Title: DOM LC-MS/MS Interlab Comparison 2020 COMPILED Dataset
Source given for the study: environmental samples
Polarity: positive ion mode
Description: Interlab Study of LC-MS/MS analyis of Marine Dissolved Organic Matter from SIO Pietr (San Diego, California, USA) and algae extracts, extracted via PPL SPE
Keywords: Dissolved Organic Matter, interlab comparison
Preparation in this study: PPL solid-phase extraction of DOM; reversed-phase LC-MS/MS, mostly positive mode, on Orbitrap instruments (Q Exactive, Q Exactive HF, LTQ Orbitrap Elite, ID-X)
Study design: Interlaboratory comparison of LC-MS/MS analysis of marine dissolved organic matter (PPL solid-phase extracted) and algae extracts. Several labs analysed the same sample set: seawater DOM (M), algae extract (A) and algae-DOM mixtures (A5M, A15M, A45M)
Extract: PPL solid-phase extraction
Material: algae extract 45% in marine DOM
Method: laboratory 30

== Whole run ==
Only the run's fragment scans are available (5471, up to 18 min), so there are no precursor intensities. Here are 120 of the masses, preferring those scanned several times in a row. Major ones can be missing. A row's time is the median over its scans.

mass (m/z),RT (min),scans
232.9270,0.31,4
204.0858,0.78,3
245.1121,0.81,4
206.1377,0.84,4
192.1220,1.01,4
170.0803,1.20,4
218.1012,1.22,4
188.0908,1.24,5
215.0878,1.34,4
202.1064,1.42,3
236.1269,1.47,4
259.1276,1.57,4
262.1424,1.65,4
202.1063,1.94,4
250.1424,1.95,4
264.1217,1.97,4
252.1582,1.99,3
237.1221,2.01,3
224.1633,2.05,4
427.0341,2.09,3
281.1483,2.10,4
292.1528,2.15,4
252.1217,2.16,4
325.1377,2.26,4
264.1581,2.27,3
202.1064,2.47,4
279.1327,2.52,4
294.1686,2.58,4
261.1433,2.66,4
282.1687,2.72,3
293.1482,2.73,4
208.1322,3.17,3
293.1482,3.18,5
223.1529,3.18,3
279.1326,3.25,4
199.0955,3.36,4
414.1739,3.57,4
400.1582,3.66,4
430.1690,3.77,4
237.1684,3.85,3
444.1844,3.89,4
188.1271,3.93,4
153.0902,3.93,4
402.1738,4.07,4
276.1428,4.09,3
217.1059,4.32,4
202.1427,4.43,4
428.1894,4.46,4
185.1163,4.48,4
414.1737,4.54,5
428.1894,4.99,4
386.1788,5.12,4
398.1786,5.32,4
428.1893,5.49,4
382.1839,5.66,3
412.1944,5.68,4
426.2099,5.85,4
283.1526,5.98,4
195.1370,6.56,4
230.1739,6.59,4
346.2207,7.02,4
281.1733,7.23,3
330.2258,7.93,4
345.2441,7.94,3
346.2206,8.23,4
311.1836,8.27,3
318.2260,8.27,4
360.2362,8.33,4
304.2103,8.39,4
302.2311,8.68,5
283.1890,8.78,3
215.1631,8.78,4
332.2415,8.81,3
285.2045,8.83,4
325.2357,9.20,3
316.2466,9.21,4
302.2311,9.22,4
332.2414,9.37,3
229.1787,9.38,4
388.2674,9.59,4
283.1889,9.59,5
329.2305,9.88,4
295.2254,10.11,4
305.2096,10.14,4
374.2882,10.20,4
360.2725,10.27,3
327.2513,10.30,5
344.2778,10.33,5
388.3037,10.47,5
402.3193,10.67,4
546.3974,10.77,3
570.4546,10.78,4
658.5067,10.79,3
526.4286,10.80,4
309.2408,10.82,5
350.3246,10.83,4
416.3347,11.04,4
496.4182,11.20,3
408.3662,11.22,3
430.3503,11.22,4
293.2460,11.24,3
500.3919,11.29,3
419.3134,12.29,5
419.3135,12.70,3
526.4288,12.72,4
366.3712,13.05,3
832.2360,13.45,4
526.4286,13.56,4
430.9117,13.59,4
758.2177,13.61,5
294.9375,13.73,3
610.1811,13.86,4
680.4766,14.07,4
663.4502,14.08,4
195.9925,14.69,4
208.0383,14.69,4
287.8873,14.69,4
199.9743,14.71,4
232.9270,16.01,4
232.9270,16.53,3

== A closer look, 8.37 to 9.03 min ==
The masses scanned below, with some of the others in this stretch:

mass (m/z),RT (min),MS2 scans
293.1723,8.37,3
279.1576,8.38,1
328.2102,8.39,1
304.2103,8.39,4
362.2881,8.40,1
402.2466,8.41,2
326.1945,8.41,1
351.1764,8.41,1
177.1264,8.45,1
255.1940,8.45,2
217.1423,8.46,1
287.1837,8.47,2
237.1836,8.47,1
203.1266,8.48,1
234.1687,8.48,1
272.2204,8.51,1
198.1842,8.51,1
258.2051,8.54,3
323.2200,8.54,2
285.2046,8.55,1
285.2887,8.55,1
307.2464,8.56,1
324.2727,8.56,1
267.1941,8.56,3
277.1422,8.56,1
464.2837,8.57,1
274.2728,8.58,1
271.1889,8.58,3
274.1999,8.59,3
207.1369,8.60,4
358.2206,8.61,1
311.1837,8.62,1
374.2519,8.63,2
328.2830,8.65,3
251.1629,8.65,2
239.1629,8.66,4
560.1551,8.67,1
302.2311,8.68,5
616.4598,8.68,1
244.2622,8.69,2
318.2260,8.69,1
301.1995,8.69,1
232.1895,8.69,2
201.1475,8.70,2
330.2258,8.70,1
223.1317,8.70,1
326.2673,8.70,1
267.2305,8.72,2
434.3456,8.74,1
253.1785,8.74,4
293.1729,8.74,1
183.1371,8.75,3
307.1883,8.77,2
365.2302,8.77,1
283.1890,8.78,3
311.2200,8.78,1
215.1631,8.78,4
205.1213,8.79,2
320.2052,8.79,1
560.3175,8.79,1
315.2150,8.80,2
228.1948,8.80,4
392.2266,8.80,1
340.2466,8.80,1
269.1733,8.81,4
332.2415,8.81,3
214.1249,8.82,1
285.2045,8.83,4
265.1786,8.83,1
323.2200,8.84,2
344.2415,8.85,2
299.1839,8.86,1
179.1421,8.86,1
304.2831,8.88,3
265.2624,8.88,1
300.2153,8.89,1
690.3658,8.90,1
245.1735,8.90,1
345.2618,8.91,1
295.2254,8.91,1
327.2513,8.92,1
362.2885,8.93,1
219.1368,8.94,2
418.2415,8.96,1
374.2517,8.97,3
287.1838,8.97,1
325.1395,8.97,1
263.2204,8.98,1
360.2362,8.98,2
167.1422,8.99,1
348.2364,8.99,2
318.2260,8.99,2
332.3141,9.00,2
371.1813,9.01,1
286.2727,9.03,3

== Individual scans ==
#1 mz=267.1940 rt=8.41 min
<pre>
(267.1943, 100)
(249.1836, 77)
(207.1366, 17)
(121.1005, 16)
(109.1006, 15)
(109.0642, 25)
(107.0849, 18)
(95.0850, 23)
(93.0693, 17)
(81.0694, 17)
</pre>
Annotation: Composition C16H27O3+; not identified further.
Ranked candidates for C16H26O3 [M+H]+:
COC(=O)C=C(C)CCC=C(C)CCC1OC1(C)C: 0.08
other: 0.92
Peak assignments:
81.0694: C6H9+
93.0693: C7H9+
95.0850: C7H11+
107.0849: C8H11+
109.0642: C7H9O+
109.1006: C8H13+
121.1005: C9H13+
207.1366: C13H19O2+ (loss of C3H8O)
249.1836: C16H25O2+ (loss of H2O)
267.1943: precursor

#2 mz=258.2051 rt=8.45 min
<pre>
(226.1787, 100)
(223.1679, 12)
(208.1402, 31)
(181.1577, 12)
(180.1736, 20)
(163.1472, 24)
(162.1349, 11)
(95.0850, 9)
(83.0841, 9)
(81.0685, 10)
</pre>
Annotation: Likely formula C14H27NO3 ([M+H]+, ion C14H28NO3+).
Peak assignments:
81.0685: C6H9+
83.0841: C6H11+
95.0850: C7H11+
163.1472: C12H19+
180.1736: C12H22N+ (loss of C2H6O3)
181.1577: C12H21O+ (loss of C2H7NO2)
223.1679: C14H23O2+ (loss of H2O + NH3)
226.1787: C13H24NO2+ (loss of CH4O)

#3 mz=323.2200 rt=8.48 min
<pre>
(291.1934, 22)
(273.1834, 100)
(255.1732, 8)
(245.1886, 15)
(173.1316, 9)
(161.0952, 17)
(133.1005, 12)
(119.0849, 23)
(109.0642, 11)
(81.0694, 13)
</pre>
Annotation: Composition C19H31O4+; not identified further.
Peak assignments:
81.0694: C6H9+
109.0642: C7H9O+
119.0849: C9H11+
133.1005: C10H13+
161.0952: C11H13O+
173.1316: C13H17+
245.1886: C17H25O+ (loss of C2H6O3)
255.1732: C18H23O+
273.1834: C18H25O2+
291.1934: C18H27O3+ (loss of CH4O)

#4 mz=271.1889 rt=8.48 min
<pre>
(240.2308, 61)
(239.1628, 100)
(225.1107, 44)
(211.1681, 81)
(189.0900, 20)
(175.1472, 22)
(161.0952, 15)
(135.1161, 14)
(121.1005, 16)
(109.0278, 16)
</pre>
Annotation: Likely formula C15H26O4 ([M+H]+, ion C15H27O4+).
Peak assignments:
109.0278: C6H5O2+
121.1005: C9H13+
135.1161: C10H15+
175.1472: C13H19+
211.1681: C13H23O2+ (loss of C2H4O2)
239.1628: C14H23O3+ (loss of CH4O)

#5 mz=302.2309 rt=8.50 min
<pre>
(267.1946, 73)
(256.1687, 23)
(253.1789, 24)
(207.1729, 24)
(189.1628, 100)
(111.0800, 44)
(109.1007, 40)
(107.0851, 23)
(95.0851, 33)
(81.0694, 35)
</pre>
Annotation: Likely formula C16H28O4 ([M+NH4]+, ion C16H32NO4+).
Peak assignments:
81.0694: C6H9+
95.0851: C7H11+
107.0851: C8H11+
109.1007: C8H13+
111.0800: C7H11O+
189.1628: C14H21+
207.1729: C14H23O+
253.1789: C15H25O3+
267.1946: C16H27O3+ (loss of H2O + NH3)

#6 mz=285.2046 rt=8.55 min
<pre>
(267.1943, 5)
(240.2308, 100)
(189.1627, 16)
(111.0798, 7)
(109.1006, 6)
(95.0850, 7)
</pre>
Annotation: Composition C16H29O4+; not identified further. A better scan would help confirm this. Much of the strong signal is not assigned to this ion.

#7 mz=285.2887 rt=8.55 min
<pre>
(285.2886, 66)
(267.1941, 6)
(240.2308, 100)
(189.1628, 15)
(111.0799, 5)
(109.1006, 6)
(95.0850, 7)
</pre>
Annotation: Likely N-[3-(Dimethylamino)propyl]dodecanamide, CCCCCCCCCCCC(=O)NCCCN(C)C or a close isomer (C17H36N2O, [M+H]+).
Peak assignments:
95.0850: C7H11+
109.1006: C8H13+
111.0799: C7H11O+
240.2308: C15H30NO+ (loss of C2H7N)
285.2886: precursor

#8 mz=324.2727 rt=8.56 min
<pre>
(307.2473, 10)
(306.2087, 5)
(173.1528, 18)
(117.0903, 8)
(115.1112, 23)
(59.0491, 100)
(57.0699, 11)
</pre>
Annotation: Likely formula C16H34O5 ([M+NH4]+, ion C16H38NO5+). Class: Organooxygen compounds.
Peak assignments:
57.0699: C4H9+
59.0491: C3H7O+
115.1112: C7H15O+
117.0903: C6H13O2+
173.1528: C10H21O2+

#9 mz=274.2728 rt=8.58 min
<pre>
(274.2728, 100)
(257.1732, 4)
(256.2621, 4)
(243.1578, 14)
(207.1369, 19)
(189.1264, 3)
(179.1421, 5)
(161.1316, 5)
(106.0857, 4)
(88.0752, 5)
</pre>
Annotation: Composition C16H36NO2+; not identified further.

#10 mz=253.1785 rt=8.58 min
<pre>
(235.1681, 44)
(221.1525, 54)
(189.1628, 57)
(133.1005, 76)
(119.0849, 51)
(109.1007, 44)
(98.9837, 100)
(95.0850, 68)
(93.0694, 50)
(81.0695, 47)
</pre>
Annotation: Composition C15H25O3+; not identified further.
Peak assignments:
81.0695: C6H9+
93.0694: C7H9+
95.0850: C7H11+
109.1007: C8H13+
119.0849: C9H11+
133.1005: C10H13+
189.1628: C14H21+ (loss of CH2O2 + H2O)
221.1525: C14H21O2+ (loss of CH4O)
235.1681: C15H23O2+ (loss of H2O)

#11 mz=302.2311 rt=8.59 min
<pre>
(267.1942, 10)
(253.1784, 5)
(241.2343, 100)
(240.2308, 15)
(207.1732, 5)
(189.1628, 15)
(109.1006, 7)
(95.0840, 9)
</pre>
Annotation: Composition C16H32NO4+; not identified further. A better scan would help confirm this. Much of the strong signal is not assigned to this ion.

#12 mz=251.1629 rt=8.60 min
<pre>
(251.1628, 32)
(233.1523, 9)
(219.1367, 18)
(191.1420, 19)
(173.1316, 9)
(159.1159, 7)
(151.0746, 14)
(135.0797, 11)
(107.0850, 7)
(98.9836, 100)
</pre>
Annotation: Likely formula C15H22O3 ([M+H]+, ion C15H23O3+).

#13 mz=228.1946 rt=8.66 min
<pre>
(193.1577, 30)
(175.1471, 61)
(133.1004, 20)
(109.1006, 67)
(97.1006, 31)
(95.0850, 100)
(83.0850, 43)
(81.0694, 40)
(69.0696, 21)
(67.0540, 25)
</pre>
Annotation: Composition C13H26NO2+; not identified further.
Peak assignments:
67.0540: C5H7+
69.0696: C5H9+
81.0694: C6H9+
83.0850: C6H11+
95.0850: C7H11+
97.1006: C7H13+
109.1006: C8H13+
133.1004: C10H13+
175.1471: C13H19+ (loss of 2 H2O + NH3)
193.1577: C13H21O+ (loss of H2O + NH3)

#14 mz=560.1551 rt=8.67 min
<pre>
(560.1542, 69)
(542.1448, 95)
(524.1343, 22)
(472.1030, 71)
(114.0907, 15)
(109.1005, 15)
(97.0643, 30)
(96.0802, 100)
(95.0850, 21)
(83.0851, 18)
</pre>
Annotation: Mass differences fit H2O to 542.1448, 2 H2O to 524.1343. Tentative formulas, best first: C27H30NO10S+, score 0.75; C18H35KNO16+, score 0.10. Assuming C27H30NO10S+: assigned product ions: 542.1448 C27H28NO9S+, 524.1343 C27H26NO8S+, 472.1030 C23H22NO8S+, 114.0907 C6H12NO+, 109.1005 C8H13+, 97.0643 C6H9O+, 96.0802 C6H10N+, 95.0850 C7H11+, 83.0851 C6H11+. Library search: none.

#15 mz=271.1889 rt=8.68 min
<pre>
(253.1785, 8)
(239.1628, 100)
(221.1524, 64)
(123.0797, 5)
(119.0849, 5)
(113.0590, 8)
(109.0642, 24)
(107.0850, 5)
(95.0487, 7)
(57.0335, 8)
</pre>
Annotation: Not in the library, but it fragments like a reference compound (CCCCCCC1OC23OC1CCC2CCC(O)C3O) offset by -14.0157 = -CH2. So [M+H]+ of C15H26O4. The scaffold is a hypothesis.
Peak assignments:
57.0335: C3H5O+
95.0487: C6H7O+
107.0850: C8H11+
109.0642: C7H9O+
113.0590: C6H9O2+
119.0849: C9H11+
123.0797: C8H11O+
221.1524: C14H21O2+
239.1628: C14H23O3+ (loss of CH4O)
253.1785: C15H25O3+ (loss of H2O)

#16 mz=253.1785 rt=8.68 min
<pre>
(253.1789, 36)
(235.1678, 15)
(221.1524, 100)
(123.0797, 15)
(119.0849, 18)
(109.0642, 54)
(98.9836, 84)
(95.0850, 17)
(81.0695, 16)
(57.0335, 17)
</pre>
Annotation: Composition C15H25O3+; not identified further.
Peak assignments:
57.0335: C3H5O+
81.0695: C6H9+
95.0850: C7H11+
109.0642: C7H9O+
119.0849: C9H11+
123.0797: C8H11O+
221.1524: C14H21O2+ (loss of CH4O)
235.1678: C15H23O2+ (loss of H2O)
253.1789: precursor

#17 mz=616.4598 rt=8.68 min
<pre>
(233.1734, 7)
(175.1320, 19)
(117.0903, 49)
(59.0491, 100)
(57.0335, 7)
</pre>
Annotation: [M+NH4]+ of C30H62O11, probably PPG (10), CC(O)COC(C)COC(C)COC(C)COC(C)COC(C)COC(C)COC(C)COC(C)COC(C)CO.
Ranked candidates for C30H62O11 [M+NH4]+:
PPG (10), CC(O)COC(C)COC(C)COC(C)COC(C)COC(C)COC(C)COC(C)COC(C)COC(C)CO: 0.81
CC(O)COC(C)COC(C)COC(C)COC(C)COCC(C)OCC(C)OCC(C)OCC(C)OCC(C)O: 0.06
other: 0.13
Peak assignments:
57.0335: C3H5O+
59.0491: C3H7O+
117.0903: C6H13O2+
175.1320: C9H19O3+
233.1734: C12H25O4+

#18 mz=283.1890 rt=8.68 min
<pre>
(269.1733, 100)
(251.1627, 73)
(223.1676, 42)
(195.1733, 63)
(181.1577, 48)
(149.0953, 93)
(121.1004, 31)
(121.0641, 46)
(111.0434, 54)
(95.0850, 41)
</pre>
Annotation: Composition C16H27O4+; not identified further.
Peak assignments:
95.0850: C7H11+
111.0434: C6H7O2+
121.0641: C8H9O+
121.1004: C9H13+
149.0953: C10H13O+
181.1577: C12H21O+
195.1733: C13H23O+ (loss of C3H4O3)
223.1676: C14H23O2+ (loss of C2H4O2)
251.1627: C15H23O3+ (loss of CH4O)
269.1733: C15H25O4+ (loss of CH2)

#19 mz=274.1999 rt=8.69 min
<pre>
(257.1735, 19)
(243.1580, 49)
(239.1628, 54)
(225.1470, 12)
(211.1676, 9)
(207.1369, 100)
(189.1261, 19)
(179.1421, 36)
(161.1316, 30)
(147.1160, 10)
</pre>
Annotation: Composition C14H28NO4+; not identified further.
Peak assignments:
147.1160: C11H15+
161.1316: C12H17+
179.1421: C12H19O+
189.1261: C13H17O+
207.1369: C13H19O2+
211.1676: C13H23O2+ (loss of CH5NO2)
225.1470: C13H21O3+
239.1628: C14H23O3+ (loss of H2O + NH3)
243.1580: C13H23O4+ (loss of CH5N)
257.1735: C14H25O4+ (loss of NH3)

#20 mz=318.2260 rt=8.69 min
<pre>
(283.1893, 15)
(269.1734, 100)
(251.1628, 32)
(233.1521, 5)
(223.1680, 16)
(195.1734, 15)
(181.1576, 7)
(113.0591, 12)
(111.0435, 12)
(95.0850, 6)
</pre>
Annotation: Composition C16H32NO5+; not identified further.
Peak assignments:
95.0850: C7H11+
111.0435: C6H7O2+
113.0591: C6H9O2+
181.1576: C12H21O+
195.1734: C13H23O+
223.1680: C14H23O2+
233.1521: C15H21O2+
251.1628: C15H23O3+
269.1734: C15H25O4+
283.1893: C16H27O4+ (loss of H2O + NH3)

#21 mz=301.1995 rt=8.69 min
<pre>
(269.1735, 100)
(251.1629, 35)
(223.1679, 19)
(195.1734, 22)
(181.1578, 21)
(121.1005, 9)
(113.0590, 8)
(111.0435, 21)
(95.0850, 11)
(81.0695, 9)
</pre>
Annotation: Likely formula C16H28O5 ([M+H]+, ion C16H29O5+).
Peak assignments:
81.0695: C6H9+
95.0850: C7H11+
111.0435: C6H7O2+
113.0590: C6H9O2+
121.1005: C9H13+
181.1578: C12H21O+
195.1734: C13H23O+
223.1679: C14H23O2+ (loss of C2H6O3)
251.1629: C15H23O3+
269.1735: C15H25O4+ (loss of CH4O)

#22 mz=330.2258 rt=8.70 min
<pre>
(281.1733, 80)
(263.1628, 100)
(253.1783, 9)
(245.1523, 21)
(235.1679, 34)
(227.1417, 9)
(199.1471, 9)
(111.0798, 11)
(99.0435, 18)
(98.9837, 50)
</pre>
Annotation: Likely formula C17H28O5 ([M+NH4]+, ion C17H32NO5+).
Peak assignments:
99.0435: C5H7O2+
111.0798: C7H11O+
199.1471: C15H19+
227.1417: C16H19O+
235.1679: C15H23O2+
245.1523: C16H21O2+
253.1783: C15H25O3+ (loss of C2H7NO2)
263.1628: C16H23O3+
281.1733: C16H25O4+

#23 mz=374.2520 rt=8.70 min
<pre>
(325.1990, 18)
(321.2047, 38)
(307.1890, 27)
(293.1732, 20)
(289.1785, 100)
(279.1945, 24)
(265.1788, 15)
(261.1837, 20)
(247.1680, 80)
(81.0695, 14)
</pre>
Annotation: Likely formula C19H32O6 ([M+NH4]+, ion C19H36NO6+).
Peak assignments:
81.0695: C6H9+
247.1680: C16H23O2+
261.1837: C17H25O2+
265.1788: C16H25O3+
279.1945: C17H27O3+
289.1785: C18H25O3+
293.1732: C17H25O4+
307.1890: C18H27O4+
321.2047: C19H29O4+ (loss of 2 H2O + NH3)
325.1990: C18H29O5+

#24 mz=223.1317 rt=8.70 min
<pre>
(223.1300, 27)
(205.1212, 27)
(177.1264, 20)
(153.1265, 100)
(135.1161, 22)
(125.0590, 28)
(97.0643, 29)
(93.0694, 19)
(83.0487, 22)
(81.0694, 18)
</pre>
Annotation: Composition C13H19O3+; not identified further.
Peak assignments:
81.0694: C6H9+
83.0487: C5H7O+
93.0694: C7H9+
97.0643: C6H9O+
125.0590: C7H9O2+ (loss of C6H10O)
135.1161: C10H15+ (loss of C3H4O3)
153.1265: C10H17O+ (loss of C3H2O2)
177.1264: C12H17O+ (loss of CH2O2)
205.1212: C13H17O2+ (loss of H2O)
223.1300: precursor

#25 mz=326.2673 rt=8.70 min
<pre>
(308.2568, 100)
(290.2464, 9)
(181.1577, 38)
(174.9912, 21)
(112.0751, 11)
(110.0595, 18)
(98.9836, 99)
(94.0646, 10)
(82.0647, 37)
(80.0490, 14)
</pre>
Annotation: Likely formula C19H35NO3 ([M+H]+, ion C19H36NO3+).
Peak assignments:
80.0490: C5H6N+
82.0647: C5H8N+
94.0646: C6H8N+
110.0595: C6H8NO+
112.0751: C6H10NO+
181.1577: C12H21O+
290.2464: C19H32NO+ (loss of 2 H2O)
308.2568: C19H34NO2+ (loss of H2O)

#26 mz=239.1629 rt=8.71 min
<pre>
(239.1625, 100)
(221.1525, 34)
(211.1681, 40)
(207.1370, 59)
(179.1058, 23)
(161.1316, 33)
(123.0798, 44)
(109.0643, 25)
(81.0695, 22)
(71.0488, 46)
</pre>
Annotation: Composition C14H23O3+; not identified further.
Peak assignments:
71.0488: C4H7O+
81.0695: C6H9+
109.0643: C7H9O+
123.0798: C8H11O+
161.1316: C12H17+ (loss of C2H6O3)
179.1058: C11H15O2+ (loss of C3H8O)
207.1370: C13H19O2+ (loss of CH4O)
211.1681: C13H23O2+ (loss of CO)
221.1525: C14H21O2+ (loss of H2O)
239.1625: precursor

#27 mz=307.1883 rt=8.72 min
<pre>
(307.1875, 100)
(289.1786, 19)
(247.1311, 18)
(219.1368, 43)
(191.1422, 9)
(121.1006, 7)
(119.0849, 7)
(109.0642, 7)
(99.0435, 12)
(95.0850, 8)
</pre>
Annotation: Composition C18H27O4+; not identified further. Possibly formed in the source.
Peak assignments:
95.0850: C7H11+
99.0435: C5H7O2+
109.0642: C7H9O+
119.0849: C9H11+
121.1006: C9H13+
191.1422: C13H19O+
219.1368: C14H19O2+ (loss of C4H8O2)
247.1311: C15H19O3+ (loss of C3H8O)
289.1786: C18H25O3+ (loss of H2O)
307.1875: precursor

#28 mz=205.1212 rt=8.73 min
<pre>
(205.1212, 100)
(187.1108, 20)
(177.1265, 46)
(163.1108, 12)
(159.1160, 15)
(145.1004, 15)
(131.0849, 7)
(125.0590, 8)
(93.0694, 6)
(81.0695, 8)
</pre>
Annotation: Composition C13H17O2+; not identified further.
Peak assignments:
81.0695: C6H9+
93.0694: C7H9+
125.0590: C7H9O2+ (loss of C6H8)
131.0849: C10H11+ (loss of C3H6O2)
145.1004: C11H13+ (loss of C2H4O2)
159.1160: C12H15+ (loss of CH2O2)
163.1108: C11H15O+ (loss of C2H2O)
177.1265: C12H17O+ (loss of CO)
187.1108: C13H15O+ (loss of H2O)
205.1212: precursor

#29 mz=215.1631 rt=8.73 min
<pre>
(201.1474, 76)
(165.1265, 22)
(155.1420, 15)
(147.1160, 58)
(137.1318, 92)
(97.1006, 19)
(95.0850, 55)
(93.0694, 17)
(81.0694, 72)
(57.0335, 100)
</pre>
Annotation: Likely formula C12H22O3 ([M+H]+, ion C12H23O3+).
Peak assignments:
57.0335: C3H5O+
81.0694: C6H9+
93.0694: C7H9+
95.0850: C7H11+
97.1006: C7H13+
137.1318: C10H17+ (loss of C2H6O3)
147.1160: C11H15+
155.1420: C10H19O+ (loss of C2H4O2)
165.1265: C11H17O+
201.1474: C11H21O3+ (loss of CH2)

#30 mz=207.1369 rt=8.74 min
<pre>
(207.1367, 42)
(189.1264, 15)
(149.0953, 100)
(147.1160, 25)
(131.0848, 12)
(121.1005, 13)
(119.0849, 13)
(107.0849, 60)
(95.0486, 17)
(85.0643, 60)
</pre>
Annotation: Composition C13H19O2+; not identified further.
Peak assignments:
85.0643: C5H9O+
95.0486: C6H7O+
107.0849: C8H11+
119.0849: C9H11+ (loss of C4H8O2)
121.1005: C9H13+ (loss of C4H6O2)
131.0848: C10H11+ (loss of C3H8O2)
147.1160: C11H15+ (loss of C2H4O2)
149.0953: C10H13O+ (loss of C3H6O)
189.1264: C13H17O+ (loss of H2O)
207.1367: precursor

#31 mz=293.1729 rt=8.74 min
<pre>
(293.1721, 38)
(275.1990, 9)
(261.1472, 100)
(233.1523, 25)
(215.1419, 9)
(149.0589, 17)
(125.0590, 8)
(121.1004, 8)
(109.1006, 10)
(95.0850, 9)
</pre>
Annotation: Composition C17H25O4+; not identified further.
Peak assignments:
95.0850: C7H11+
109.1006: C8H13+
121.1004: C9H13+
125.0590: C7H9O2+
149.0589: C9H9O2+
215.1419: C15H19O+ (loss of C2H6O3)
233.1523: C15H21O2+ (loss of C2H4O2)
261.1472: C16H21O3+ (loss of CH4O)
293.1721: precursor

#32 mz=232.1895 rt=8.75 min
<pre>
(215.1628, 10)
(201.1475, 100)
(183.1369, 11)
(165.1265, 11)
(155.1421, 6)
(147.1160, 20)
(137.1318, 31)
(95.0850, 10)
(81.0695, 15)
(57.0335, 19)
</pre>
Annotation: Composition C12H26NO3+; not identified further.
Peak assignments:
57.0335: C3H5O+
81.0695: C6H9+
95.0850: C7H11+
137.1318: C10H17+
147.1160: C11H15+
155.1421: C10H19O+ (loss of C2H7NO2)
165.1265: C11H17O+
183.1369: C11H19O2+
201.1475: C11H21O3+ (loss of CH5N)
215.1628: C12H23O3+ (loss of NH3)

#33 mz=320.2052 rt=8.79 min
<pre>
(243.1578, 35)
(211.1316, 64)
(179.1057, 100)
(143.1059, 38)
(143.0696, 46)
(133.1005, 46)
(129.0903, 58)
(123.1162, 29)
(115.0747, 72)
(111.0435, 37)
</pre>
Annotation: Likely formula C15H26O6 ([M+NH4]+, ion C15H30NO6+).
Peak assignments:
111.0435: C6H7O2+
115.0747: C6H11O2+
123.1162: C9H15+
129.0903: C7H13O2+
133.1005: C10H13+
143.0696: C7H11O3+
143.1059: C8H15O2+
211.1316: C12H19O3+
243.1578: C13H23O4+ (loss of C2H7NO2)

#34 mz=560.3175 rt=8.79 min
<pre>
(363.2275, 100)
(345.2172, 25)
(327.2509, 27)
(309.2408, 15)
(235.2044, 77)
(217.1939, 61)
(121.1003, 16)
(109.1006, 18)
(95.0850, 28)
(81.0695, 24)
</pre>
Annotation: By mass alone: 121.1003 C9H13+, 109.1006 C8H13+, 95.0850 C7H11+, 81.0695 C6H9+. Formula: undetermined. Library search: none.

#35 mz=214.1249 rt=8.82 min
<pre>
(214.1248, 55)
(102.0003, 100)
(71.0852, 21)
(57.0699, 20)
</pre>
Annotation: [M+H]+ of C11H19NOS, probably Octhilinone, CCCCCCCCn1sccc1=O.
Ranked candidates for C11H19NOS [M+H]+:
Octhilinone, CCCCCCCCn1sccc1=O: 0.73
other: 0.27
Peak assignments:
57.0699: C4H9+
71.0852: C5H11+
102.0003: C3H4NOS+
214.1248: precursor

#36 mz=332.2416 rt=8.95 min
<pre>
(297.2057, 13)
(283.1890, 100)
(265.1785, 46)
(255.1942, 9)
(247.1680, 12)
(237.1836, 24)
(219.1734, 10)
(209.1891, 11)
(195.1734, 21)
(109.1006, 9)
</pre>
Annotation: Likely formula C17H30O5 ([M+NH4]+, ion C17H34NO5+).
Peak assignments:
109.1006: C8H13+
195.1734: C13H23O+
209.1891: C14H25O+
219.1734: C15H23O+
237.1836: C15H25O2+
247.1680: C16H23O2+
255.1942: C15H27O3+ (loss of C2H7NO2)
265.1785: C16H25O3+
283.1890: C16H27O4+

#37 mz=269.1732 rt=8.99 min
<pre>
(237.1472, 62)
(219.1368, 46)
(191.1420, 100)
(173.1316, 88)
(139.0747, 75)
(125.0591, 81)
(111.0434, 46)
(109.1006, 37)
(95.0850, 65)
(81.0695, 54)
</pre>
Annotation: Composition C15H25O4+; not identified further.
Peak assignments:
81.0695: C6H9+
95.0850: C7H11+
109.1006: C8H13+
111.0434: C6H7O2+
125.0591: C7H9O2+
139.0747: C8H11O2+
173.1316: C13H17+
191.1420: C13H19O+ (loss of C2H6O3)
219.1368: C14H19O2+
237.1472: C14H21O3+ (loss of CH4O)

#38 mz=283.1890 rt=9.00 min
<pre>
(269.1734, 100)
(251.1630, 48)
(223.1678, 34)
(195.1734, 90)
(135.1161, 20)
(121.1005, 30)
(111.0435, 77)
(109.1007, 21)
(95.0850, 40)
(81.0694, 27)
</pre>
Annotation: Composition C16H27O4+; not identified further.
Peak assignments:
81.0694: C6H9+
95.0850: C7H11+
109.1007: C8H13+
111.0435: C6H7O2+
121.1005: C9H13+
135.1161: C10H15+
195.1734: C13H23O+ (loss of C3H4O3)
223.1678: C14H23O2+ (loss of C2H4O2)
251.1630: C15H23O3+ (loss of CH4O)
269.1734: C15H25O4+ (loss of CH2)

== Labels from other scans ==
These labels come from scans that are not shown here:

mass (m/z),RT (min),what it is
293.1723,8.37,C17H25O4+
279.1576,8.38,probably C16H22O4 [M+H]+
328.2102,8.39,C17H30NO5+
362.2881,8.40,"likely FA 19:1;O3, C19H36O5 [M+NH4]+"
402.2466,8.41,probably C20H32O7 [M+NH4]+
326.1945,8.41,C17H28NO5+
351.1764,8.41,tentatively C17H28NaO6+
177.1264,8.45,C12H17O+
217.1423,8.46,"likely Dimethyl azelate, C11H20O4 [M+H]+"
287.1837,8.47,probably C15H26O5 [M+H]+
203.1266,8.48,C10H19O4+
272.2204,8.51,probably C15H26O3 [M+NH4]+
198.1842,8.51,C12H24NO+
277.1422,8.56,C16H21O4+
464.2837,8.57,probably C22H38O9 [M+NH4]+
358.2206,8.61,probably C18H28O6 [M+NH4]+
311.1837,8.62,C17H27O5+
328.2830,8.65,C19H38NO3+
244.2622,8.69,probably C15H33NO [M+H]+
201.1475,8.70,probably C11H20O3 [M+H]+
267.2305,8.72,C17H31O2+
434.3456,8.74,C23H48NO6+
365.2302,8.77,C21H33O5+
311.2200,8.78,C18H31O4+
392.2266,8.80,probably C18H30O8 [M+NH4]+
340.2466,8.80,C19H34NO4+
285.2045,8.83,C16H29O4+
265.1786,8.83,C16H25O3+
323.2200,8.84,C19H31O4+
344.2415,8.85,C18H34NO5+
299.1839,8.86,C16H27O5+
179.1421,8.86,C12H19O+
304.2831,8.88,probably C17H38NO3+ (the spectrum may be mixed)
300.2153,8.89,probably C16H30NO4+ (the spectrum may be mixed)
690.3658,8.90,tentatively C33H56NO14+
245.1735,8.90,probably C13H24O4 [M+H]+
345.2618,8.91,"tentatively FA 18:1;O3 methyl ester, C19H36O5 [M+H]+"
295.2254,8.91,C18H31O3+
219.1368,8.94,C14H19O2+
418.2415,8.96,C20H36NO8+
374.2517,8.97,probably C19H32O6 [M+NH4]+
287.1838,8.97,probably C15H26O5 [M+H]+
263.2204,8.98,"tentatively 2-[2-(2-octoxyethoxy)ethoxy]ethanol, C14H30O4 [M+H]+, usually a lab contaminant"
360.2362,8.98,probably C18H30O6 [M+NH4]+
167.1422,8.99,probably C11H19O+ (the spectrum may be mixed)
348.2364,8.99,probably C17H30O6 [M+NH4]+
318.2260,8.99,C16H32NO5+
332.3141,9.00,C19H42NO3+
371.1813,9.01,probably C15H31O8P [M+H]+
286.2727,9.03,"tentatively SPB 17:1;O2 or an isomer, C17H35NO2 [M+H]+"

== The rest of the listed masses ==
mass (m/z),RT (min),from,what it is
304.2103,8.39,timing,probably [M+NH4]+ of the molecule that gives 287.1837 (C15H26O5)
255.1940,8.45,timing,probably [M+H]+ of the molecule that gives 272.2204 (C15H26O3)
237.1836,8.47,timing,probably [M+H-H2O]+ of the molecule that gives 272.2204 (C15H26O3)
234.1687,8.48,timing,probably [M+NH4]+ of the molecule that gives 217.1423 (likely Dimethyl azelate)
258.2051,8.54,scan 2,probably C14H27NO3 [M+H]+
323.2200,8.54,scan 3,C19H31O4+
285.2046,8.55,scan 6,probably C16H29O4+ (the spectrum may be mixed)
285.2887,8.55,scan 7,"likely N-[3-(Dimethylamino)propyl]dodecanamide or an isomer, C17H36N2O [M+H]+, usually a lab contaminant"
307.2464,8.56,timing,probably [M+H]+ of the molecule that gives 324.2727 (C16H34O5)
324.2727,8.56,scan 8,probably C16H34O5 [M+NH4]+
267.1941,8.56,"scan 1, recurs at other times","C16H27O3+ (perhaps background, or a peak's tail)"
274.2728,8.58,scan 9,probably C16H36NO2+
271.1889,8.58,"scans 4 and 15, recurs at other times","probably C15H26O4 [M+H]+ (perhaps background, or a peak's tail)"
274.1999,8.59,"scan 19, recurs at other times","C14H28NO4+ (perhaps background, or a peak's tail)"
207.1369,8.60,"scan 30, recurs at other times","C13H19O2+ (perhaps background, or a peak's tail)"
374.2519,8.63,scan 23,probably C19H32O6 [M+NH4]+
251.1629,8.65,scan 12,probably C15H22O3 [M+H]+
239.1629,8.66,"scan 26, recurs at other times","C14H23O3+ (perhaps background, or a peak's tail)"
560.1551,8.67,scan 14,unlabelled
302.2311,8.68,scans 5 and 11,probably C16H28O4 [M+NH4]+
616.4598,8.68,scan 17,"likely PPG (10), C30H62O11 [M+NH4]+, usually a lab contaminant"
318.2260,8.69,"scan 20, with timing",probably [M+NH4]+ of the molecule that gives 301.1995 (C16H28O5)
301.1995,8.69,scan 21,probably C16H28O5 [M+H]+
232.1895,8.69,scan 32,C12H26NO3+
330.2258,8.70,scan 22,probably C17H28O5 [M+NH4]+
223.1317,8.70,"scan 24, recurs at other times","C13H19O3+ (perhaps background, or a peak's tail)"
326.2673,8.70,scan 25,probably C19H35NO3 [M+H]+
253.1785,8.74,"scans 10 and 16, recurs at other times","C15H25O3+ (perhaps background, or a peak's tail)"
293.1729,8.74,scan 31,C17H25O4+
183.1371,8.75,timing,probably [M+H-H2O]+ of the molecule that gives 201.1475 (C11H20O3)
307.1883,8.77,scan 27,C18H27O4+
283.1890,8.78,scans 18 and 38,C16H27O4+
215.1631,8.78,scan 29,probably C12H22O3 [M+H]+
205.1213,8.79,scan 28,C13H17O2+
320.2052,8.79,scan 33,probably C15H26O6 [M+NH4]+
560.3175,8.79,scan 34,unlabelled
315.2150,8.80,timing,probably [M+H]+ of the molecule that gives 332.2415 (C17H30O5)
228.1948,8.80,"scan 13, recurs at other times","C13H26NO2+ (perhaps background, or a peak's tail)"
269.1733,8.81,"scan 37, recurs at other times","C15H25O4+ (perhaps background, or a peak's tail)"
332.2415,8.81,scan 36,probably C17H30O5 [M+NH4]+
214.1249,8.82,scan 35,"likely Octhilinone, C11H19NOS [M+H]+, usually a lab contaminant"
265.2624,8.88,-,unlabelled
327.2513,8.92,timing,probably [M+H-H2O]+ of the molecule that gives 345.2618 (tentatively FA 18:1;O3 methyl ester)
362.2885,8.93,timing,probably [M+NH4]+ of the molecule that gives 345.2618 (tentatively FA 18:1;O3 methyl ester)
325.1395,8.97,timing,probably [M+K]+ of the molecule that gives 287.1838 (C15H26O5)

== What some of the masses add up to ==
- At 8.46 min, 2 masses probably come from one molecule, likely Dimethyl azelate (C11H20O4): 217.1423 [M+H]+ and 234.1687 [M+NH4]+.
- At 8.47 min, 2 masses probably come from one molecule, C15H26O5: 287.1837 [M+H]+ and 304.2103 [M+NH4]+.
- At 8.51 min, 3 masses probably come from one molecule, C15H26O3: 272.2204 [M+NH4]+, 255.1940 [M+H]+ and 237.1836 [M+H-H2O]+.
- At 8.56 min, 2 masses probably come from one molecule, C16H34O5: 324.2727 [M+NH4]+ and 307.2464 [M+H]+.
- At 8.69 min, 2 masses probably come from one molecule, C16H28O5: 301.1995 [M+H]+ and 318.2260 [M+NH4]+.
- At 8.70 min, 2 masses probably come from one molecule, C11H20O3: 201.1475 [M+H]+ and 183.1371 [M+H-H2O]+.
- At 8.81 min, 2 masses probably come from one molecule, C17H30O5: 332.2415 [M+NH4]+ and 315.2150 [M+H]+.
- At 8.91 min, 3 masses probably come from one molecule, tentatively FA 18:1;O3 methyl ester (C19H36O5): 345.2618 [M+H]+, 362.2885 [M+NH4]+ and 327.2513 [M+H-H2O]+.
- At 8.97 min, 2 masses probably come from one molecule, C15H26O5: 287.1838 [M+H]+ and 325.1395 [M+K]+.